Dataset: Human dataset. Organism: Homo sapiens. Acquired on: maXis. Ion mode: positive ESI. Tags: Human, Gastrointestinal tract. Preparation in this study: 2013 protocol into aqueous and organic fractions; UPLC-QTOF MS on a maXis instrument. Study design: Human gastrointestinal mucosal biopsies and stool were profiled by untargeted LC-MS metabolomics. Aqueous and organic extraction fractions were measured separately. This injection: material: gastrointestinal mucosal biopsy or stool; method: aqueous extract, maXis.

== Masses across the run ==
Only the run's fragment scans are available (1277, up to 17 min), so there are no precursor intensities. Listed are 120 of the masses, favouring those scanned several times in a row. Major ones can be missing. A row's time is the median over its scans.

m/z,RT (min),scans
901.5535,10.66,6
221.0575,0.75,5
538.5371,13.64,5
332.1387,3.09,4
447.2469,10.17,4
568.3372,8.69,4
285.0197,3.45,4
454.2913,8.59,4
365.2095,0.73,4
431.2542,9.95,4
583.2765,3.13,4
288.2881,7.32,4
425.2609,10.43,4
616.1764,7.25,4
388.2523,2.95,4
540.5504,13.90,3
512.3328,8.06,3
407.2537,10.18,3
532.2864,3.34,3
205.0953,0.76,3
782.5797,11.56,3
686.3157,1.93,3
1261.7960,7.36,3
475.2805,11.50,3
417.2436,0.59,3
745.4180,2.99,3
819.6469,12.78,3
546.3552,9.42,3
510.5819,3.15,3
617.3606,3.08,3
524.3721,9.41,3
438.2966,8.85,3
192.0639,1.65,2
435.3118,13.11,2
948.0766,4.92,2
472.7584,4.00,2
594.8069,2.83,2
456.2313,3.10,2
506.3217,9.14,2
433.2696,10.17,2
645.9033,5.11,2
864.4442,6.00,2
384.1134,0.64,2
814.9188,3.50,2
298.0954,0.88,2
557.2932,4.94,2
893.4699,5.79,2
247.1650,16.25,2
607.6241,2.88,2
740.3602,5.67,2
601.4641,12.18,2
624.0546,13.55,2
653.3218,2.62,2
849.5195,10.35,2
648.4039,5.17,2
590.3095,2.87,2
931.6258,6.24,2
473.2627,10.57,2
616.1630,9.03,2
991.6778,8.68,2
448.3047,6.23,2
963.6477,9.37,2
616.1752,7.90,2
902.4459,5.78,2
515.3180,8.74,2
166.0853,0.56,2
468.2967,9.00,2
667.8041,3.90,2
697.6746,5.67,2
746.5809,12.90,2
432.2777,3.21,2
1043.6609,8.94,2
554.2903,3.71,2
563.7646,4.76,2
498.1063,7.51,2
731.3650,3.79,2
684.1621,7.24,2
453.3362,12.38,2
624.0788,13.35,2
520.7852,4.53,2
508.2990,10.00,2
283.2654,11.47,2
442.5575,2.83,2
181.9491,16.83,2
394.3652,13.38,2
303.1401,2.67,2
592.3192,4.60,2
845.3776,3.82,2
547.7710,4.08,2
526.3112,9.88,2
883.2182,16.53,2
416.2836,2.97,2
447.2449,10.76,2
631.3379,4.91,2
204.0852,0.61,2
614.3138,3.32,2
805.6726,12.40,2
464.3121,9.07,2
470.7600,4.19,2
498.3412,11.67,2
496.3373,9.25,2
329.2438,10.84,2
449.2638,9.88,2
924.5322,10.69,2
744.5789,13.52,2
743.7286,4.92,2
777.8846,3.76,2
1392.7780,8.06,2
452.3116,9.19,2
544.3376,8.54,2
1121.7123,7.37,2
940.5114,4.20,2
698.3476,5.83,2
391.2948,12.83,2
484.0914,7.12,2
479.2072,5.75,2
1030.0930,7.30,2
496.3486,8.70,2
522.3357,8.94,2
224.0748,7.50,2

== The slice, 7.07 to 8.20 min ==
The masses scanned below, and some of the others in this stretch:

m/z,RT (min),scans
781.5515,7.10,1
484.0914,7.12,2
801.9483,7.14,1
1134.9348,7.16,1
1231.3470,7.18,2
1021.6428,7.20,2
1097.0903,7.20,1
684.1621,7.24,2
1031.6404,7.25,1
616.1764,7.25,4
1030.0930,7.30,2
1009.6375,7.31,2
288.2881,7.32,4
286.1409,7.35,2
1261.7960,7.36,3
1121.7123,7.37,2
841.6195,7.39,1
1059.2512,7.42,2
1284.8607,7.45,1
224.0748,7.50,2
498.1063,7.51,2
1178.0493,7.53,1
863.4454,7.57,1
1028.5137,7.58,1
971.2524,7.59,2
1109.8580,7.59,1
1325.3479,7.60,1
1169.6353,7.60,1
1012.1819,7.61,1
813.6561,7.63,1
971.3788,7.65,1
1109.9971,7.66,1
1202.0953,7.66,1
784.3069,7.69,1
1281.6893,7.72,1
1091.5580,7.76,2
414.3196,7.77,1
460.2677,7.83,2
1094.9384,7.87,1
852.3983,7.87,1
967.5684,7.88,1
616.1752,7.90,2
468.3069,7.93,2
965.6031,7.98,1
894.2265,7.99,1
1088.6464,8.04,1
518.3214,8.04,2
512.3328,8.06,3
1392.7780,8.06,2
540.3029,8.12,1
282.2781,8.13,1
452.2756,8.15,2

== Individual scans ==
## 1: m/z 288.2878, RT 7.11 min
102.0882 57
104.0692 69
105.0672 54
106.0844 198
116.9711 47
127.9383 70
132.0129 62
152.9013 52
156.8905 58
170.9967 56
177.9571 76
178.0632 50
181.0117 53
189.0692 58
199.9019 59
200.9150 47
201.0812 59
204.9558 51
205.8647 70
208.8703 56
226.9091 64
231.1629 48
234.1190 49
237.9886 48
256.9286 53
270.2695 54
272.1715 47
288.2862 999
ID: Ion formula probably C17H38NO2+. This scan alone may not settle the call.

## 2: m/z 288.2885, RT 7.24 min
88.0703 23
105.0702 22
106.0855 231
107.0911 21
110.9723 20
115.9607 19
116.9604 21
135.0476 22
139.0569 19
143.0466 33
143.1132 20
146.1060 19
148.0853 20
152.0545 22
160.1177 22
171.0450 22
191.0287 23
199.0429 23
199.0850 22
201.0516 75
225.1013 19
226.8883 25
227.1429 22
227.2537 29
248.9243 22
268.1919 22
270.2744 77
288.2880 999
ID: Composition C17H38NO2+; not identified further.

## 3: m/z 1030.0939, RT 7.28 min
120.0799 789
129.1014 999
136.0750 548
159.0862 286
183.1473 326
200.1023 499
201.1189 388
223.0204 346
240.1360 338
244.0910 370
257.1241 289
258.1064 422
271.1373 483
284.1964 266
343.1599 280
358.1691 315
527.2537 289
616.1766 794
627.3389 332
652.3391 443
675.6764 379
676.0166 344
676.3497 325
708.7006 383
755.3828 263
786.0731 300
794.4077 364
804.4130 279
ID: No formula scored well. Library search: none.

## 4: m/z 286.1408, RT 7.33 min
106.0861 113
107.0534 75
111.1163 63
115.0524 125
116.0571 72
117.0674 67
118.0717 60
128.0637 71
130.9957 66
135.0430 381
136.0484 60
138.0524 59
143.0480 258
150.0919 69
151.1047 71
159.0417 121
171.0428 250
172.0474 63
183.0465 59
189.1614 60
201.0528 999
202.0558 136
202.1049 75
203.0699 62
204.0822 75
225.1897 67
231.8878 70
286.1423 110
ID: [M+H]+ of C17H19NO3; best candidate, uncertain: Piperine, O=C(C=CC=Cc1ccc2c(c1)OCO2)N1CCCCC1. This scan alone may not settle the call. Estimated probability 0.51.
Peak assignments:
  m/z 106.0861 C4H12NO2+
  m/z 111.1163 C8H15+
  m/z 115.0524 C9H7+
  m/z 135.0430 C8H7O2+
  m/z 143.0480 C10H7O+
  m/z 171.0428 C11H7O2+
  m/z 201.0528 C12H9O3+ (C5H11N lost)
  m/z 203.0699 C12H11O3+ (C5H9N lost)
  m/z 286.1423 C17H20NO3+ precursor
Chance of each structure for C17H19NO3 [M+H]+:
  Piperine, O=C(C=CC=Cc1ccc2c(c1)OCO2)N1CCCCC1, p=0.51
  not listed, p=0.49

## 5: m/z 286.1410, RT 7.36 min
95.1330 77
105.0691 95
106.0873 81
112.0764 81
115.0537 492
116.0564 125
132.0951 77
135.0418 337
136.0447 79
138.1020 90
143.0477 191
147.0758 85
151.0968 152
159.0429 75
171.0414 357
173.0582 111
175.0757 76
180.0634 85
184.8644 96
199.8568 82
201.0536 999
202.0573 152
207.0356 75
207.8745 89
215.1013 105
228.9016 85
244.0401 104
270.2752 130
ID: Composition C17H20NO3+; not identified further. Estimated probability 0.94. Class: Benzodioxoles.
Peak assignments:
  m/z 105.0691 C8H9+
  m/z 115.0537 C9H7+
  m/z 143.0477 C10H7O+
  m/z 159.0429 C10H7O2+
  m/z 173.0582 C11H9O2+
  m/z 180.0634 C9H10NO3+
  m/z 201.0536 C12H9O3+ (C5H11N lost)

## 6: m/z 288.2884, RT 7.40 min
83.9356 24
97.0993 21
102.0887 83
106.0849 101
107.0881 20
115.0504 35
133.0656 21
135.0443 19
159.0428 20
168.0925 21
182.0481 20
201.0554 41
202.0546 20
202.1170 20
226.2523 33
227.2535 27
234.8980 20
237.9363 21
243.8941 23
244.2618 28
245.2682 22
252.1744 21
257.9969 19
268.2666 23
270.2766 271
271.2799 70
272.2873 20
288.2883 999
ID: Composition C17H38NO2+; not identified further. Estimated probability 0.96.
Peak assignments:
  m/z 97.0993 C7H13+
  m/z 106.0849 C4H12NO2+
  m/z 226.2523 C15H32N+ (C2H6O2 lost)
  m/z 244.2618 C15H34NO+ (C2H4O lost)
  m/z 270.2766 C17H36NO+ (H2O lost)
  m/z 288.2883 C17H38NO2+ precursor
Chance of each structure for C17H34O2 [M+NH4]+:
  Methyl hexadecanoate, CCCCCCCCCCCCCCCC(=O)OC, p=0.24
  not listed, p=0.76

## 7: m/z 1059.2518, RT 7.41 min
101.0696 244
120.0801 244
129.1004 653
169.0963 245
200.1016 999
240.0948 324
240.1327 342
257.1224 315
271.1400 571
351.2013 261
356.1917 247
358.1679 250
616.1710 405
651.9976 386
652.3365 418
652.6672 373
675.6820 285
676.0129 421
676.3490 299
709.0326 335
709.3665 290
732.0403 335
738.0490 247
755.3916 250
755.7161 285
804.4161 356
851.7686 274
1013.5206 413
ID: Small ions: 101.0696 C4H9N2O+. No formula scored well. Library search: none.

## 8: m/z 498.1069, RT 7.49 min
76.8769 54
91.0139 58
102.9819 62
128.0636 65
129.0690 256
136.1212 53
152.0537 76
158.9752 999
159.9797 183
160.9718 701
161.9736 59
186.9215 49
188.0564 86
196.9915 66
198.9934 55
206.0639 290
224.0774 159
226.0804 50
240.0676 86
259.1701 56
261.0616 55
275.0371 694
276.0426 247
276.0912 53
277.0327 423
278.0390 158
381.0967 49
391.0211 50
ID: Ion formula probably C23H26Cl2NO7+. Estimated probability 0.59.
Peak assignments:
  m/z 129.0690 C10H9+
  m/z 152.0537 C4H10NO5+
  m/z 158.9752 C7H5Cl2+
  m/z 160.9718 C4HO7+
  m/z 196.9915 C10H7Cl2+
  m/z 206.0639 C7H12NO6+
  m/z 275.0371 C16H13Cl2+
  m/z 276.0912 C13H20Cl2NO+
  m/z 277.0327 C13H9O7+
  m/z 381.0967 C20H23Cl2O3+
Chance of each structure for C23H25Cl2NO7 [M+H]+:
  CN(OC1OC(C(=O)O)C(O)C(O)C1O)C1CCC(c2ccc(Cl)c(Cl)c2)c2ccccc21, p=0.09
  CON(C1CCC(c2ccc(Cl)c(Cl)c2)c2ccccc21)C1OC(C(=O)O)C(O)C(O)C1O (in silico), p=0.07
  not listed, p=0.84

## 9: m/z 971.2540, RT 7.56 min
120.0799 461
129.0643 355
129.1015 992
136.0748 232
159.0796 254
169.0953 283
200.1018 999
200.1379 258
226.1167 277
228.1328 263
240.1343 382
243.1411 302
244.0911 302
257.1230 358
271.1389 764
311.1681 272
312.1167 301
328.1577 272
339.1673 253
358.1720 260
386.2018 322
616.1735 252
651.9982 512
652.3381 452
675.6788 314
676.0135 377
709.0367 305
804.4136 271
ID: No formula scored well. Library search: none.

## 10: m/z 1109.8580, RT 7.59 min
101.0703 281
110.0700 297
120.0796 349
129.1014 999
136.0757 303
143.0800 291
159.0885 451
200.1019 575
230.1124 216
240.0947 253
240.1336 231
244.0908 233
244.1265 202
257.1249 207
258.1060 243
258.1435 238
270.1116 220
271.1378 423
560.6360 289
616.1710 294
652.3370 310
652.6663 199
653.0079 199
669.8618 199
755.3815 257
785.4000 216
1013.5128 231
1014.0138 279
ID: Small ions: 136.0757 C8H10NO+, 101.0703 C4H9N2O+. Possible markers: 136.0757 (tyrosine immonium). No formula scored well. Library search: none.

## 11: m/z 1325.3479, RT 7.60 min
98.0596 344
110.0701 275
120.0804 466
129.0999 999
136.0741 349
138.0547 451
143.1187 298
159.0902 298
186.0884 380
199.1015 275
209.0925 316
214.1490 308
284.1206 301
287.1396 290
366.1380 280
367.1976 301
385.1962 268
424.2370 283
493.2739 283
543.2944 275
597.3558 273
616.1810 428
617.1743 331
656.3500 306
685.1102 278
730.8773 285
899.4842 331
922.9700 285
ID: Small ions: 159.0902 C10H11N2+, 138.0547 C7H8NO2+. Possible markers: 159.0902 (tryptophan immonium). No formula scored well. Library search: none.

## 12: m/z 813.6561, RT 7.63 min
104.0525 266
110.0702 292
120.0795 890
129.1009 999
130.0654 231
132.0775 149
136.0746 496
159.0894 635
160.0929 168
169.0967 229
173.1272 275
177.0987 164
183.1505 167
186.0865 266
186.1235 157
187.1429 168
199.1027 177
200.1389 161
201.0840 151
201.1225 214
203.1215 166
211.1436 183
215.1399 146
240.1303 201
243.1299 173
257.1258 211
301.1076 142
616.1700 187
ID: Small ions: 130.0654 C9H8N+. Possible markers: 130.0654 (indole methylene). No formula scored well. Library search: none.

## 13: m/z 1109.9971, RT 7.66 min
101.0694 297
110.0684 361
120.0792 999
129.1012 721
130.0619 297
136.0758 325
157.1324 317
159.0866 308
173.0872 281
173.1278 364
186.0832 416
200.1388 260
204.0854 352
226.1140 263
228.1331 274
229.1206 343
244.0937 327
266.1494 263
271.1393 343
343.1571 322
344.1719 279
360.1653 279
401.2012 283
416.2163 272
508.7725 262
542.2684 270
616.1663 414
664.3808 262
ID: Small ions: 136.0758 C8H10NO+, 101.0694 C4H9N2O+. Possible markers: 136.0758 (tyrosine immonium). No formula scored well. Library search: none.

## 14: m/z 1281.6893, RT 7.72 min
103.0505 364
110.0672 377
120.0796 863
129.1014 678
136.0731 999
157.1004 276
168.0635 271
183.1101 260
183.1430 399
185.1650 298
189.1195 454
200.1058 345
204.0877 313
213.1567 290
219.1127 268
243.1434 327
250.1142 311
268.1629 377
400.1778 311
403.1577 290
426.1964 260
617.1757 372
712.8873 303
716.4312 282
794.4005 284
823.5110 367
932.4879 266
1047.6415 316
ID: Small ions: 157.1004 C12H13+. No formula scored well. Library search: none.

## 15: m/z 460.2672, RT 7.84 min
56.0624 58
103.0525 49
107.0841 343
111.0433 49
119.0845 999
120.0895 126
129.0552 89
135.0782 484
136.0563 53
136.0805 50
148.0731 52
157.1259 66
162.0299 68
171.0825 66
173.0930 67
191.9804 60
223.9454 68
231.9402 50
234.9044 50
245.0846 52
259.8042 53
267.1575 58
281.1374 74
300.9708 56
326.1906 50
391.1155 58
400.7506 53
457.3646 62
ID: Composition C26H38NO6+; not identified further. Estimated probability 0.98.
Peak assignments:
  m/z 103.0525 C8H7+
  m/z 107.0841 C8H11+
  m/z 111.0433 C6H7O2+
  m/z 119.0845 C9H11+
  m/z 267.1575 C15H23O4+
  m/z 281.1374 C15H21O5+
  m/z 326.1906 C24H24N+

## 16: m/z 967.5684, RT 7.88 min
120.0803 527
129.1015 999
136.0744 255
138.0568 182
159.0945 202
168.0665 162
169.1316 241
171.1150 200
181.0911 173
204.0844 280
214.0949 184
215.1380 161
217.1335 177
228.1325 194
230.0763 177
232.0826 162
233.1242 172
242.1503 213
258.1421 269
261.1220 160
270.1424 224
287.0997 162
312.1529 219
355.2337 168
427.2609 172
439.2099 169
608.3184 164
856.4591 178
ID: No formula scored well. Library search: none.

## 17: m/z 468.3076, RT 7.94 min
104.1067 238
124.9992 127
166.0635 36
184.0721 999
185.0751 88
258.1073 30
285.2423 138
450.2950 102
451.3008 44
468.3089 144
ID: [M+H]+ of LPC 14:0, C22H46NO7P (rule-based lipid annotation). Branching and the place of the chain on the backbone are not determined.
Peak assignments:
  m/z 104.1067 C5H14NO+
  m/z 124.9992 C2H6O4P+
  m/z 184.0721 C5H15NO4P+
  m/z 285.2423 C17H33O3+
  m/z 450.2950 C22H45NO6P+ (H2O lost)
  m/z 468.3089 C22H47NO7P+ precursor

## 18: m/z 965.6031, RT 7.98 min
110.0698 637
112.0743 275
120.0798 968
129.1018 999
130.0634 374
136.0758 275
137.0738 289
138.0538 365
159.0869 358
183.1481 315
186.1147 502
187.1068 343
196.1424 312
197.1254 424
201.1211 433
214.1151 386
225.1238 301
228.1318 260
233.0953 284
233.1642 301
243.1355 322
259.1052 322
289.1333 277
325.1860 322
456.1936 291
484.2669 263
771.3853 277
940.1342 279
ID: Small ions: 136.0758 C8H10NO+. Possible markers: 136.0758 (tyrosine immonium). No formula scored well. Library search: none.

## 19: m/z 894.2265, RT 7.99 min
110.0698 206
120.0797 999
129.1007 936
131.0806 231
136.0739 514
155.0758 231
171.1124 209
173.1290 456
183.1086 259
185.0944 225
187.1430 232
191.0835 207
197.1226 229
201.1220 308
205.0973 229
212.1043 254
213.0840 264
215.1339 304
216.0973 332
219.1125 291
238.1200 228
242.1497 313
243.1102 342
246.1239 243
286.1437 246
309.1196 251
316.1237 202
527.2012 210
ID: No formula scored well. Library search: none.

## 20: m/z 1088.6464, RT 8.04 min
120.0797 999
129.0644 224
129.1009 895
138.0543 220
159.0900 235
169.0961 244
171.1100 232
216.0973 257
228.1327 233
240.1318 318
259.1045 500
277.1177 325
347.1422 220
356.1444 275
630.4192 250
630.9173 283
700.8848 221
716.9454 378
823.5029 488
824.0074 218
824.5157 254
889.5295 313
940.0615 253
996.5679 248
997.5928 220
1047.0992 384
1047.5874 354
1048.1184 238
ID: No formula scored well. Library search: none.

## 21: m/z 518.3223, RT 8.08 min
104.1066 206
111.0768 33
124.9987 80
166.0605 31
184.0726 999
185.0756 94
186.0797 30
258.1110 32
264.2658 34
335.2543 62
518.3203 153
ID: Fragments are those of a lysophosphatidylcholine. Mass fits LPC 18:3, C26H48NO7P, as [M+H]+. Double-bond position and branching are not determined.
Peak assignments:
  m/z 104.1066 C5H14NO+
  m/z 124.9987 C2H6O4P+
  m/z 184.0726 C5H15NO4P+
  m/z 335.2543 C21H35O3+
  m/z 518.3203 C26H49NO7P+ precursor

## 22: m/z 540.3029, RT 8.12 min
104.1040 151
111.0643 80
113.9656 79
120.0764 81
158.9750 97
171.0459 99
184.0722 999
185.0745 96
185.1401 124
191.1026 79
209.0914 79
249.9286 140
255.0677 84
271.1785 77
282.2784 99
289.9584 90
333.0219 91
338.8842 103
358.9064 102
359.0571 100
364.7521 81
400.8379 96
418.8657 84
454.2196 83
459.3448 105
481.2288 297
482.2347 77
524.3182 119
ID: Comes out with scan 21, and the two masses fit one molecule, C26H48NO7P, as [M+H]+ there and [M+Na]+ here. The ion is then C26H48NNaO7P+.
Peak assignments:
  m/z 191.1026 C10H16NaO2+
  m/z 282.2784 C18H36NO+
  m/z 481.2288 C23H39NaO7P+ (C3H9N lost)

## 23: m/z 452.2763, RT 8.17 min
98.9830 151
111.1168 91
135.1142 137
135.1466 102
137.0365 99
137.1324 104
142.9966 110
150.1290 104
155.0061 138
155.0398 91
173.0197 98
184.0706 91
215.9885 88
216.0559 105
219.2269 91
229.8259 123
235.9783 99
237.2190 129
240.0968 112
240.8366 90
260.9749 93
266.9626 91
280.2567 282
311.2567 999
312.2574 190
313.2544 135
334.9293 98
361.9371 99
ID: Composition C21H43NO7P+; not identified further. Estimated probability 0.99. Class: Glycerophospholipids.
Peak assignments:
  m/z 98.9830 H4O4P+
  m/z 111.1168 C8H15+
  m/z 137.1324 C10H17+
  m/z 173.0197 C3H10O6P+
  m/z 237.2190 C16H29O+
  m/z 240.0968 C8H19NO5P+
  m/z 311.2567 C19H35O3+

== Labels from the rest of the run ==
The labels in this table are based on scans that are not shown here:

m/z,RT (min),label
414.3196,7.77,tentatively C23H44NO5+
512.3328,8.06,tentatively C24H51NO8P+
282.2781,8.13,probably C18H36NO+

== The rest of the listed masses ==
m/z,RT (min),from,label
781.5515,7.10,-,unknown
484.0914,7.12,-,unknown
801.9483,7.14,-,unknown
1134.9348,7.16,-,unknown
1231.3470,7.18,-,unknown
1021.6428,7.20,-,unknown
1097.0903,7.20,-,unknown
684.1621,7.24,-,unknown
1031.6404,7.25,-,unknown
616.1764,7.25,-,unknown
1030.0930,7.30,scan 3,unknown
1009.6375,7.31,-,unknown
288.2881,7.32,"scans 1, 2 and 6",tentatively C17H38NO2+
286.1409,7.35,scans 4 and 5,"tentatively Piperine, C17H19NO3 [M+H]+"
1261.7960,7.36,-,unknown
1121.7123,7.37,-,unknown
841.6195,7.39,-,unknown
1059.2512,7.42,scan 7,unknown
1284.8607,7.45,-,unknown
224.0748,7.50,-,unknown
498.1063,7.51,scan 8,tentatively C23H26Cl2NO7+
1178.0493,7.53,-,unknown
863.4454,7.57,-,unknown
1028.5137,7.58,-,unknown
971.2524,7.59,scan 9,unknown
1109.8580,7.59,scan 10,unknown
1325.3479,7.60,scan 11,unknown
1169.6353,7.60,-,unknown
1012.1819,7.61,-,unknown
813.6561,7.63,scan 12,unknown
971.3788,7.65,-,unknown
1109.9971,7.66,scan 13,unknown
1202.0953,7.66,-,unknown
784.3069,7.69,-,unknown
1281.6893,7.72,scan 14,unknown
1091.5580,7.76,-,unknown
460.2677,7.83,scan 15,C26H38NO6+
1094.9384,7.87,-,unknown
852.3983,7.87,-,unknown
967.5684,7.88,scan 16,unknown
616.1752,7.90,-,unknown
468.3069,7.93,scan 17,"LPC 14:0, C22H46NO7P [M+H]+"
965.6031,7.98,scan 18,unknown
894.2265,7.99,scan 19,unknown
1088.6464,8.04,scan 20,unknown
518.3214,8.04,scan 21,"LPC 18:3, C26H48NO7P [M+H]+"
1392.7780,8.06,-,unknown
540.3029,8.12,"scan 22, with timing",probably [M+Na]+ of the molecule that gives 518.3214 (LPC 18:3)
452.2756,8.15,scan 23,C21H43NO7P+

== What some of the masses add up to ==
- At 8.04 min, 2 masses probably come from one molecule, LPC 18:3 (C26H48NO7P): 518.3214 [M+H]+ and 540.3029 [M+Na]+.